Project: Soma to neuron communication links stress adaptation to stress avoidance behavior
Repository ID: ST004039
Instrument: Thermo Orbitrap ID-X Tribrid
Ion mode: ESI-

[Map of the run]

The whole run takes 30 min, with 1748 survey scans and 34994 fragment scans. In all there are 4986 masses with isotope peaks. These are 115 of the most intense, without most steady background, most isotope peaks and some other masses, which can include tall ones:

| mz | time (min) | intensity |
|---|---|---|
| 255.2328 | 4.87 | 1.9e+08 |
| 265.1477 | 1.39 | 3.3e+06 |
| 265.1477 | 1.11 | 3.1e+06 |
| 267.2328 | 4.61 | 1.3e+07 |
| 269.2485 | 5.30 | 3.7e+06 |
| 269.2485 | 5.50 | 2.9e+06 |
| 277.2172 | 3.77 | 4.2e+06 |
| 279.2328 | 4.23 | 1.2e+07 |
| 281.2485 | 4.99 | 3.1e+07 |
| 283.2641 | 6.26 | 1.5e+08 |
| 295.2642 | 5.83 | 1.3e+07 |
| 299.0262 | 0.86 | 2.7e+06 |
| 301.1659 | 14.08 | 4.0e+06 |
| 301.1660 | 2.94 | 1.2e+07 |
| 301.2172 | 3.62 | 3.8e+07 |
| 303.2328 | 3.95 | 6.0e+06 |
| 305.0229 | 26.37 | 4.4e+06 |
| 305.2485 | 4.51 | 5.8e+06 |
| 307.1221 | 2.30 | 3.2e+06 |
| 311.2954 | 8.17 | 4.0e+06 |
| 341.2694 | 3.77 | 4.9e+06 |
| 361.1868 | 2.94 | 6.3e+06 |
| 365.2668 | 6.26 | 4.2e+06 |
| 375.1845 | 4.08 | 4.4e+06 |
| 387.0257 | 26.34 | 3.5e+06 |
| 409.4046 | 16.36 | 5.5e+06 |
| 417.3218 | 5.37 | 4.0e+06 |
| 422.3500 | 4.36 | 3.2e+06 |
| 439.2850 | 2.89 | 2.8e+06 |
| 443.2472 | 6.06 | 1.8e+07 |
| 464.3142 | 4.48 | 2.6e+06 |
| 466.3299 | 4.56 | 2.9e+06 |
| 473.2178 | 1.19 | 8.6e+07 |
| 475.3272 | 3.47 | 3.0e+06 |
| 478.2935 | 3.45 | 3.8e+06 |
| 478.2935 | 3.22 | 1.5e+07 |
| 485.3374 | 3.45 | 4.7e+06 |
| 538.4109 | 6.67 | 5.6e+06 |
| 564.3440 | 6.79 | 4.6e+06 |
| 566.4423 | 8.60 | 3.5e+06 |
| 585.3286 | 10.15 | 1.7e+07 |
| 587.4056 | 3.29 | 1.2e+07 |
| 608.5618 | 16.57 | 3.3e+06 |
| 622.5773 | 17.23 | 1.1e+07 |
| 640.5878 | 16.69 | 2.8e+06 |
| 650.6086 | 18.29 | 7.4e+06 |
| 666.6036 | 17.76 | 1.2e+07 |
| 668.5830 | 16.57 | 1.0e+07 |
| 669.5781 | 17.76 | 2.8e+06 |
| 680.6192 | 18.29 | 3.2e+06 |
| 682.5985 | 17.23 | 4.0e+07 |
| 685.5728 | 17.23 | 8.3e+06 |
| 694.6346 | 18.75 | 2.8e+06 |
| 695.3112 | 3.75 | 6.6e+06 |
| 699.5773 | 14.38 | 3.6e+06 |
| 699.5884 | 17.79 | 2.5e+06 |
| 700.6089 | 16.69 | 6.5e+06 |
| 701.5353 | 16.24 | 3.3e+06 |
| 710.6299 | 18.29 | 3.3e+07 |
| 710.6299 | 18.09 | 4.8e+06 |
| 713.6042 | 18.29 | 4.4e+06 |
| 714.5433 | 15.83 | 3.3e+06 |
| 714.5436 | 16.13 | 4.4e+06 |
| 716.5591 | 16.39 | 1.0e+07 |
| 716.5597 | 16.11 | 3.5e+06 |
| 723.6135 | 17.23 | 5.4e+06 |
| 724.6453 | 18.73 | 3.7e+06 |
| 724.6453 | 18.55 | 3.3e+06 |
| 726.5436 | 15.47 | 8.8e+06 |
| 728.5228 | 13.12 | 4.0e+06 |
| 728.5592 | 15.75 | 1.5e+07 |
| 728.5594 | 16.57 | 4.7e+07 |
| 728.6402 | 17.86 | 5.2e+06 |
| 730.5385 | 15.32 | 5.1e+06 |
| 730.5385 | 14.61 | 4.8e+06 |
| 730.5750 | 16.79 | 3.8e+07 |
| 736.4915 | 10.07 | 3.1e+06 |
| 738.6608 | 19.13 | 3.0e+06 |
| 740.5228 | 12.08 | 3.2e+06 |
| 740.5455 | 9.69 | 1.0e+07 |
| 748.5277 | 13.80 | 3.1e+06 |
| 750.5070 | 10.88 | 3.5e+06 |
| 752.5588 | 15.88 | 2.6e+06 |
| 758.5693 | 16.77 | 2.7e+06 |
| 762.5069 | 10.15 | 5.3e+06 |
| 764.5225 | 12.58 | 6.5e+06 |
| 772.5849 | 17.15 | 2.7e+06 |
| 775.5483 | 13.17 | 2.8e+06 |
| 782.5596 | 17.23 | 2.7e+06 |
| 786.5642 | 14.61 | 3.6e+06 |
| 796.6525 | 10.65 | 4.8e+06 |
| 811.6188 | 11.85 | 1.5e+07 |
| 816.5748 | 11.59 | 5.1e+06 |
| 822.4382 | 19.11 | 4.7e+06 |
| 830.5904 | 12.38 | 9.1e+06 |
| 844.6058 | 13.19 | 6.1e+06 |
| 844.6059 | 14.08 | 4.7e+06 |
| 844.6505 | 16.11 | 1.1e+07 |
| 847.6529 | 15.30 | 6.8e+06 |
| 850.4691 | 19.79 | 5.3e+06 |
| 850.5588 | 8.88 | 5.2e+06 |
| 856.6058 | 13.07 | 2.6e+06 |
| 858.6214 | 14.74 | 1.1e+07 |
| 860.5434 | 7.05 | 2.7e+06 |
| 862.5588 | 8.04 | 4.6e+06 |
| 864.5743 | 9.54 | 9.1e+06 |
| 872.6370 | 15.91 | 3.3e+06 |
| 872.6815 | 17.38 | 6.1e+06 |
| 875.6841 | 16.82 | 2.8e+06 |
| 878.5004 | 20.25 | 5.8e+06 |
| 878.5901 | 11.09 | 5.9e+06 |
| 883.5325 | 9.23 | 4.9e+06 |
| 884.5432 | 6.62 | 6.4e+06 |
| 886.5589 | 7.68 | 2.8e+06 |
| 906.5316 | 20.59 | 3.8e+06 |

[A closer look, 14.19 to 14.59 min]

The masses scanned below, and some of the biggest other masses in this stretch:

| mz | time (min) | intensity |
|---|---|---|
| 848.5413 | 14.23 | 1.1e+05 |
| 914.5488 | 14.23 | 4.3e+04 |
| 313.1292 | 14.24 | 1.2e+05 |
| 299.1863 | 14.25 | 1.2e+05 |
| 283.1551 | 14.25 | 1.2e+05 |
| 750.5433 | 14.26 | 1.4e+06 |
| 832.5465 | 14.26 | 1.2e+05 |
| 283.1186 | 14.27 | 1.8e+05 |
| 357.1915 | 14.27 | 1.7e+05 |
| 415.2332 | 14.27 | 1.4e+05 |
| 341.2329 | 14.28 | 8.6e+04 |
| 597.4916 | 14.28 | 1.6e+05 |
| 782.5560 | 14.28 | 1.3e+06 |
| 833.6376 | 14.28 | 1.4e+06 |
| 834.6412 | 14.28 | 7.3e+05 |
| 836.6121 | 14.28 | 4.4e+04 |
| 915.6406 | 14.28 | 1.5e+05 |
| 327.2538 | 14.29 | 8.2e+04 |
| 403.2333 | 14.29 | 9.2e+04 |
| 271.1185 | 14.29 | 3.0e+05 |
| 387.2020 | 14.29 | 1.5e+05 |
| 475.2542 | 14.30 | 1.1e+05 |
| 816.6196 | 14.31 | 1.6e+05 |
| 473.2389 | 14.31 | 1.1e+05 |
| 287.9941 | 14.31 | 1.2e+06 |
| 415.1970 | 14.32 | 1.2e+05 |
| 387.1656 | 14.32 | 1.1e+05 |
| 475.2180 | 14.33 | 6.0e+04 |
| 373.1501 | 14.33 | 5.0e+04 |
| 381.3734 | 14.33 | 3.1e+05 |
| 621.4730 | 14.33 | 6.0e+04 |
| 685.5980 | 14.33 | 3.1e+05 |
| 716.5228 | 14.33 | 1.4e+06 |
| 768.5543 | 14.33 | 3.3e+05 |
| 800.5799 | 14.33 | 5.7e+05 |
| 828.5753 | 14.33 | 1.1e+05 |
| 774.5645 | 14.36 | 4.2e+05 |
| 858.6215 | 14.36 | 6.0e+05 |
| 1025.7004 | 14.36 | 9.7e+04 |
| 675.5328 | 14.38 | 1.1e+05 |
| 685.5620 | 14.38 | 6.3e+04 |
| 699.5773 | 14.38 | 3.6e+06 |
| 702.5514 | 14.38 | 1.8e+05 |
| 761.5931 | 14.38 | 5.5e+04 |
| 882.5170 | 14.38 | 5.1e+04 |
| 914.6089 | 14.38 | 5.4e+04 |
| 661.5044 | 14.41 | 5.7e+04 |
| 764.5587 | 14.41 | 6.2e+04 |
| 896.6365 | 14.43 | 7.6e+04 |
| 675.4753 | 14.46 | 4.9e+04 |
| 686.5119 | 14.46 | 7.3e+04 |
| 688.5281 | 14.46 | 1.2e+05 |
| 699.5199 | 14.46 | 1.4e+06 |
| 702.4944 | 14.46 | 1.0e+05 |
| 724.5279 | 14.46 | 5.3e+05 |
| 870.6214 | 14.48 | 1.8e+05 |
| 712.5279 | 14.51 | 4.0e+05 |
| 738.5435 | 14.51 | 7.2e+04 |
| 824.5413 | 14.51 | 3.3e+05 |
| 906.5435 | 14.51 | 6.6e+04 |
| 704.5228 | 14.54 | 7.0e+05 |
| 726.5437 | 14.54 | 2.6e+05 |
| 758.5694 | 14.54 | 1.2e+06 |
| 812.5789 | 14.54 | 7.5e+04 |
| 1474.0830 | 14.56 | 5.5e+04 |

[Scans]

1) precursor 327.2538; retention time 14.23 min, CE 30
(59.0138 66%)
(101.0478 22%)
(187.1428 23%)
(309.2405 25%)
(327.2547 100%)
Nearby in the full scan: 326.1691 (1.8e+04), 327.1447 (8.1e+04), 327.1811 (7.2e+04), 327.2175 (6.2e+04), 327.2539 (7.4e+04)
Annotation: Composition C19H35O4-; not identified further. The spectrum may be mixed.

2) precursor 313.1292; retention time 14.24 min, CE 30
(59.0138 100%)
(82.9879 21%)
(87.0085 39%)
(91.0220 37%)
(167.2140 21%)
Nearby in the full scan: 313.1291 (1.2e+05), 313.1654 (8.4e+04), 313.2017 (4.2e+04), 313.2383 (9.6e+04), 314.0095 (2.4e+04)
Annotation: Tentative composition C15H21O7-. The spectrum may be mixed.
Annotated peaks: 59.0138 C2H3O2-; 87.0085 C3H3O3-

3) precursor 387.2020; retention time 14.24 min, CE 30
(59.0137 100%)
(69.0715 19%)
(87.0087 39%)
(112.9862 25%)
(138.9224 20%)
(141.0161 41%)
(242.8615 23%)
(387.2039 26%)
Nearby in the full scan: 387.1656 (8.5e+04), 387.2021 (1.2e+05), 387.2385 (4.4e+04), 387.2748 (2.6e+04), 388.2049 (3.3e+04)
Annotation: Composition C19H31O8-; not identified further. A better scan would help confirm this. The spectrum may be mixed.
Annotated peaks: 59.0137 C2H3O2-; 69.0715 C5H9-; 87.0087 C3H3O3-; 387.2039 precursor

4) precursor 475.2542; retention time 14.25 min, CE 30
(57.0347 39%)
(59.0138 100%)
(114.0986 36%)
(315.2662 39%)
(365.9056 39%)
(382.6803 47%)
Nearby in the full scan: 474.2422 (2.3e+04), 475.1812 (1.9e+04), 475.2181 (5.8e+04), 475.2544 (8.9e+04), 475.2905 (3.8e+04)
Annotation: Tentative composition C23H39O10-. A better scan would help confirm this. The spectrum may be mixed.

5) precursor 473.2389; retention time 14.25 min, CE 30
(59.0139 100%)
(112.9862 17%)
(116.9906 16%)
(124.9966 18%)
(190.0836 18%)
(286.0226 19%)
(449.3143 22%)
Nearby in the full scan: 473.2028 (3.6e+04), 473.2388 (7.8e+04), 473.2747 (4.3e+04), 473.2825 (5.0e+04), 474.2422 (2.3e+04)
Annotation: Tentative composition C23H37O10-. A better scan would help confirm this. The spectrum may be mixed.

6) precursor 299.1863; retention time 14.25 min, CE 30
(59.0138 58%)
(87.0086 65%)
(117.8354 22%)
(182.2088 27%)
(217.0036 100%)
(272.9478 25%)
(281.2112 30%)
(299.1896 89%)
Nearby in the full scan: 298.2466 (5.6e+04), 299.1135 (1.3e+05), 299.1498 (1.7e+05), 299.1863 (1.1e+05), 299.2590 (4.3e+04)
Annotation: Formula: undetermined. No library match. The spectrum may be mixed.

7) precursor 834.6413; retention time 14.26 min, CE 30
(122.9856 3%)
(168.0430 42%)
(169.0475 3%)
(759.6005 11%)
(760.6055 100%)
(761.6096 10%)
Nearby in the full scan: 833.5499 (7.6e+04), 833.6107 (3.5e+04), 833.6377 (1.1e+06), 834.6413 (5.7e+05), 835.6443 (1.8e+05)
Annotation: Tentative composition C45H90N2O9P-. The selected precursor is its M+1 isotope peak.

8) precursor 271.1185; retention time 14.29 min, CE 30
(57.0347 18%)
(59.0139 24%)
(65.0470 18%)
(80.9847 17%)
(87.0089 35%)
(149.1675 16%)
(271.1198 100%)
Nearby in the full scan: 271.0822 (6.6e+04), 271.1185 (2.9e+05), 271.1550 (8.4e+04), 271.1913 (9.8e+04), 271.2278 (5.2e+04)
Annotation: Composition C13H19O6-; not identified further.
Annotated peaks: 57.0347 C3H5O-; 59.0139 C2H3O2-; 87.0089 C3H3O3-; 271.1198 precursor

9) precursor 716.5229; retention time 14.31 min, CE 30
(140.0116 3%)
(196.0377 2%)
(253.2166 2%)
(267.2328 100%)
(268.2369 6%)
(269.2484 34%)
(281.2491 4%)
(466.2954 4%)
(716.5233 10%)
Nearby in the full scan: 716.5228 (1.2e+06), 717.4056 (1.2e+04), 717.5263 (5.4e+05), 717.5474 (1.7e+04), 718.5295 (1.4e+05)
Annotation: Fragments are those of a phosphatidylethanolamine. Mass fits PE 17:0_17:1, C39H76NO8P, as [M-H]-.
Annotated peaks: 267.2328 C17H31O2-; 269.2484 C17H33O2-; 716.5233 precursor

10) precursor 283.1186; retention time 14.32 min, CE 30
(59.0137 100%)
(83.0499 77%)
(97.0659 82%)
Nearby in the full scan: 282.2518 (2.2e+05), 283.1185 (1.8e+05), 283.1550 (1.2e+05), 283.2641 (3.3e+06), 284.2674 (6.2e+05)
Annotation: Composition C14H19O6-; not identified further. A better scan would help confirm this. The spectrum may be mixed.
Annotated peaks: 59.0137 C2H3O2-; 83.0499 C5H7O-; 97.0659 C6H9O-

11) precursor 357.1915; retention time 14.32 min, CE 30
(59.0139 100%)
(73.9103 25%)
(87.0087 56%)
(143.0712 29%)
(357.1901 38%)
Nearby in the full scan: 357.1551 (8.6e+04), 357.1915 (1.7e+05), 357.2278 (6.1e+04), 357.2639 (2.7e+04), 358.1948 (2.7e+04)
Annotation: Composition C18H29O7-; not identified further.
Annotated peaks: 59.0139 C2H3O2-; 87.0087 C3H3O3-; 143.0712 C7H11O3-; 357.1901 precursor

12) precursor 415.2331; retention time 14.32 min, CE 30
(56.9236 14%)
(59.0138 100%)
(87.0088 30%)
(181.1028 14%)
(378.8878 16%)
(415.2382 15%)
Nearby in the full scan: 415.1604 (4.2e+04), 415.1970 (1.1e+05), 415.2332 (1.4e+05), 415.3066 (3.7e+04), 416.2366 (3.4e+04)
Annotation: Composition C21H35O8-; not identified further.
Annotated peaks: 59.0138 C2H3O2-; 87.0088 C3H3O3-; 181.1028 C14H13-; 415.2382 precursor

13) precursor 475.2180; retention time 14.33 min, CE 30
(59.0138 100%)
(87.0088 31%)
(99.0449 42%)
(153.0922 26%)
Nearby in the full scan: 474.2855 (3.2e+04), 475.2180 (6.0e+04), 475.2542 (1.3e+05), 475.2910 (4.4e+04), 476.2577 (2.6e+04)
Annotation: Tentative composition C22H35O11-. The spectrum may be mixed.
Annotated peaks: 59.0138 C2H3O2-; 87.0088 C3H3O3-; 99.0449 C5H7O2-; 153.0922 C9H13O2-

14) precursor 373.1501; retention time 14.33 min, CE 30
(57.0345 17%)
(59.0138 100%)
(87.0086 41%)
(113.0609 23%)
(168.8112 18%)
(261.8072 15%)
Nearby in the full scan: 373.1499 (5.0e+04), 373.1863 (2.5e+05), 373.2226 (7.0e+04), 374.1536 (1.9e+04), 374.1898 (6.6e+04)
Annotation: Tentative composition C17H25O9-. A better scan would help confirm this. The spectrum may be mixed.
Annotated peaks: 57.0345 C3H5O-; 59.0138 C2H3O2-; 87.0086 C3H3O3-; 113.0609 C6H9O2-

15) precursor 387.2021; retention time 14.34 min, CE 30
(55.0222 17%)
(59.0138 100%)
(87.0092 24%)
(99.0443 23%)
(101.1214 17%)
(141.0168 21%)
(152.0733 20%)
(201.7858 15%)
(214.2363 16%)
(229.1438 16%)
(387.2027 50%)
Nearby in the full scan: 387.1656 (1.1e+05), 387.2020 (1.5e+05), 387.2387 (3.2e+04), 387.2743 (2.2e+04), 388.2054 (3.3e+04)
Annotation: Tentative composition C19H31O8-. The spectrum may be mixed.
Annotated peaks: 59.0138 C2H3O2-; 87.0092 C3H3O3-; 99.0443 C5H7O2-; 229.1438 C12H21O4-; 387.2027 precursor

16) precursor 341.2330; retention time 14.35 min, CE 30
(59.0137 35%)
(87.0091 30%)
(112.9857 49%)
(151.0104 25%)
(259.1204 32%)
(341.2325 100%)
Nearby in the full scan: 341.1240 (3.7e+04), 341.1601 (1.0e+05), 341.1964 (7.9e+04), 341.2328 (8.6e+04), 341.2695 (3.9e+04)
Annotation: Tentative composition C19H33O5-. A better scan would help confirm this. The spectrum may be mixed.

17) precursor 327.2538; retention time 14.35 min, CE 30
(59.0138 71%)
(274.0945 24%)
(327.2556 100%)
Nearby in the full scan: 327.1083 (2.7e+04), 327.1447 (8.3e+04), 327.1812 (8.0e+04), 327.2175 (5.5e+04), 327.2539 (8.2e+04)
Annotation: Composition C19H35O4-; not identified further. A better scan would help confirm this. The spectrum may be mixed.
Annotated peaks: 59.0138 C2H3O2-; 327.2556 precursor

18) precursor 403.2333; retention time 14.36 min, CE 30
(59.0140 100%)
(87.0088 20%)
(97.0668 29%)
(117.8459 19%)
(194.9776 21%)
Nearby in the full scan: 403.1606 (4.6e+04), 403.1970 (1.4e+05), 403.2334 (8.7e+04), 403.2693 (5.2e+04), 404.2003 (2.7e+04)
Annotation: Composition C20H35O8-; not identified further. A better scan would help confirm this. The spectrum may be mixed.
Annotated peaks: 59.0140 C2H3O2-; 87.0088 C3H3O3-; 97.0668 C6H9O-

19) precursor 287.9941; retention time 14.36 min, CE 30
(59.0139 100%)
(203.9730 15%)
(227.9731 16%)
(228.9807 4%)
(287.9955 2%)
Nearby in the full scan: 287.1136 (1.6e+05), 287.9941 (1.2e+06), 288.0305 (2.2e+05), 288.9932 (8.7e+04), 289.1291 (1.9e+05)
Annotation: Mass differences fit C2H4O2 to 227.9731. Ranked ion formulas (unconfirmed): C8H8N3O5P2-, score 0.55. If right, neutral C8H9N3O5P2, [M-H]-. Under C8H8N3O5P2-: fragment formulas: 227.9731 C6H4N3O3P2-, 203.9730 C4H4N3O3P2-, 59.0139 C2H3O2-. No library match.

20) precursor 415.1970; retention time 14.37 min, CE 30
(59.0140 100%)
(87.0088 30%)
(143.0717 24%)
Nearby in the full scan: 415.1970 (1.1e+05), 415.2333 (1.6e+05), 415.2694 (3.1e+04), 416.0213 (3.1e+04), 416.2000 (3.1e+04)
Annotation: Tentative composition C20H31O9-. The spectrum may be mixed.
Annotated peaks: 59.0140 C2H3O2-; 87.0088 C3H3O3-; 143.0717 C7H11O3-

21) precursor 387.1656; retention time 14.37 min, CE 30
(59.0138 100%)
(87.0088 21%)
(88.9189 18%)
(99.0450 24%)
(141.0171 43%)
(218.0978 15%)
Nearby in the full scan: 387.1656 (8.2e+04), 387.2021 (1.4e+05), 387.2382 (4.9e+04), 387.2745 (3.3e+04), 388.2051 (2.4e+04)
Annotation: Tentative composition C18H27O9-. The spectrum may be mixed.
Annotated peaks: 59.0138 C2H3O2-; 87.0088 C3H3O3-; 99.0450 C5H7O2-

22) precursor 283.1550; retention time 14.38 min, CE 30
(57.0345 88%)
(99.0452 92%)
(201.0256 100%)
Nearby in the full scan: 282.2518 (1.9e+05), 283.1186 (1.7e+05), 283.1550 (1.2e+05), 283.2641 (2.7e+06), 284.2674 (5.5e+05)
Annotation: Composition C15H23O5-; not identified further. A better scan would help confirm this. The spectrum may be mixed.
Annotated peaks: 57.0345 C3H5O-; 99.0452 C5H7O2-

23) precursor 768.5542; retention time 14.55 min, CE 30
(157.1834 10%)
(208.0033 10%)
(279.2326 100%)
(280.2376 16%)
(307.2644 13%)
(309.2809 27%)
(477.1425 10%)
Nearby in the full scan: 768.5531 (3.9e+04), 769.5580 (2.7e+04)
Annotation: A weak lead: PE 38:3, C43H80NO8P, [M-H]-.
Annotated peaks: 279.2326 C18H31O2-; 307.2644 C20H35O2-

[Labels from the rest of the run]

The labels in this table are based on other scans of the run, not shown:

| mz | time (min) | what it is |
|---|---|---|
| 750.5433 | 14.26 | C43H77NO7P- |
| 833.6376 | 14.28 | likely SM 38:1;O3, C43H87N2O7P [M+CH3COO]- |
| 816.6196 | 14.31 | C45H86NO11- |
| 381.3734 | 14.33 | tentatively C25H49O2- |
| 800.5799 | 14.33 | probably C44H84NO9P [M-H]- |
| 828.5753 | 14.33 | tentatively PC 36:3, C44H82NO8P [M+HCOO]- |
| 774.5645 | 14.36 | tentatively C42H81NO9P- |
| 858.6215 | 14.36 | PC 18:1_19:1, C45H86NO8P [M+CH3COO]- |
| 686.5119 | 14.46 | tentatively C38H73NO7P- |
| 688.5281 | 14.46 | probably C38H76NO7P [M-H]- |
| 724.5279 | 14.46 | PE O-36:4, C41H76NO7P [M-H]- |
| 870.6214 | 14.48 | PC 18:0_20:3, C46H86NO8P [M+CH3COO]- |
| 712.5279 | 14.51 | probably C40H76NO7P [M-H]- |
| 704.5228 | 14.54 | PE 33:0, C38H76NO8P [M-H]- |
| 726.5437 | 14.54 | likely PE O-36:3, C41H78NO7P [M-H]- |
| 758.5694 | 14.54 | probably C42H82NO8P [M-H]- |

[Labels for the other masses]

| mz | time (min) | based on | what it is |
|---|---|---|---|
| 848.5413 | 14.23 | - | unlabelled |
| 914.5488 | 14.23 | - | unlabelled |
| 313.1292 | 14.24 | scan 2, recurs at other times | tentatively C15H21O7- (the spectrum may be mixed) (perhaps background, or a peak's tail) |
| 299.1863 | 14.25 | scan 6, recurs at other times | unlabelled (perhaps background, or a peak's tail) |
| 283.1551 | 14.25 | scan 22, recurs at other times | probably C15H23O5- (the spectrum may be mixed) (perhaps background, or a peak's tail) |
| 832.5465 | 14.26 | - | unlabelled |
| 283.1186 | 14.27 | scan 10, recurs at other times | probably C14H19O6- (the spectrum may be mixed) (perhaps background, or a peak's tail) |
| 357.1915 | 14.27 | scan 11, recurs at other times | C18H29O7- (perhaps background, or a peak's tail) |
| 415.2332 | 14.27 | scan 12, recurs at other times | C21H35O8- (perhaps background, or a peak's tail) |
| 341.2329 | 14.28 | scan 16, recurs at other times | tentatively C19H33O5- (the spectrum may be mixed) (perhaps background, or a peak's tail) |
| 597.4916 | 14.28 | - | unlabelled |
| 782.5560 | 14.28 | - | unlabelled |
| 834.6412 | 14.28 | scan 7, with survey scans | probably an isotope peak of 833.6376 |
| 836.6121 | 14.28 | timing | probably [M+NO3]- of the molecule that gives 833.6376 (likely SM 38:1;O3) |
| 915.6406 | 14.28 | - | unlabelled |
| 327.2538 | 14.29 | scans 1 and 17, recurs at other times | probably C19H35O4- (the spectrum may be mixed) (perhaps background, or a peak's tail) |
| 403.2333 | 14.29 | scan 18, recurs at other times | probably C20H35O8- (the spectrum may be mixed) (perhaps background, or a peak's tail) |
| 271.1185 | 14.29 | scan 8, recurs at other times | C13H19O6- (perhaps background, or a peak's tail) |
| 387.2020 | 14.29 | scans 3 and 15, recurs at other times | probably C19H31O8- (the spectrum may be mixed) (perhaps background, or a peak's tail) |
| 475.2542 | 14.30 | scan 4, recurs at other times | tentatively C23H39O10- (the spectrum may be mixed) (perhaps background, or a peak's tail) |
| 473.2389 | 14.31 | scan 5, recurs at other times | tentatively C23H37O10- (the spectrum may be mixed) (perhaps background, or a peak's tail) |
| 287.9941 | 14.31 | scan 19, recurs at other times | unlabelled (perhaps background, or a peak's tail) |
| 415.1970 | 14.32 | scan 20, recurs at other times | tentatively C20H31O9- (the spectrum may be mixed) (perhaps background, or a peak's tail) |
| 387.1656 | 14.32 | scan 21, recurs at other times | tentatively C18H27O9- (the spectrum may be mixed) (perhaps background, or a peak's tail) |
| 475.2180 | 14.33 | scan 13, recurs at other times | tentatively C22H35O11- (the spectrum may be mixed) (perhaps background, or a peak's tail) |
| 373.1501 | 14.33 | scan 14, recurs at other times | tentatively C17H25O9- (the spectrum may be mixed) (perhaps background, or a peak's tail) |
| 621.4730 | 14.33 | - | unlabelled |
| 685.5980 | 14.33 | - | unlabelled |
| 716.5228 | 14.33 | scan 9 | PE 17:0_17:1, C39H76NO8P [M-H]- |
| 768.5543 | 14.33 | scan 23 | tentatively PE 38:3, C43H80NO8P [M-H]- |
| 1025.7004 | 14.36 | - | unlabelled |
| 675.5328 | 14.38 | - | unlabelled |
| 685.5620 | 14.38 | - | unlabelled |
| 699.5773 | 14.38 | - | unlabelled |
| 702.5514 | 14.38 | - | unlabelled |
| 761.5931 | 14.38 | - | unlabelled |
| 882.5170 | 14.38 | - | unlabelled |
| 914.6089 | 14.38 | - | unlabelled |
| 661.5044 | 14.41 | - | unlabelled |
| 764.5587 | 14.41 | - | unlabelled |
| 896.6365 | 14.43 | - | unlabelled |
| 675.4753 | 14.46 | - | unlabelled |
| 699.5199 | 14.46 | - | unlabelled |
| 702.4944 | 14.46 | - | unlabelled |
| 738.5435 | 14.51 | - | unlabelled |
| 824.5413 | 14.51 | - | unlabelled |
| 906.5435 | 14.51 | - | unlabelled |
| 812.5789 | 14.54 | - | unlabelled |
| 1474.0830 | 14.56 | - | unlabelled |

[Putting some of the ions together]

- At 14.28 min, 2 masses probably come from one molecule, likely SM 38:1;O3 (C43H87N2O7P): 833.6376 [M+CH3COO]- and 836.6121 [M+NO3]-.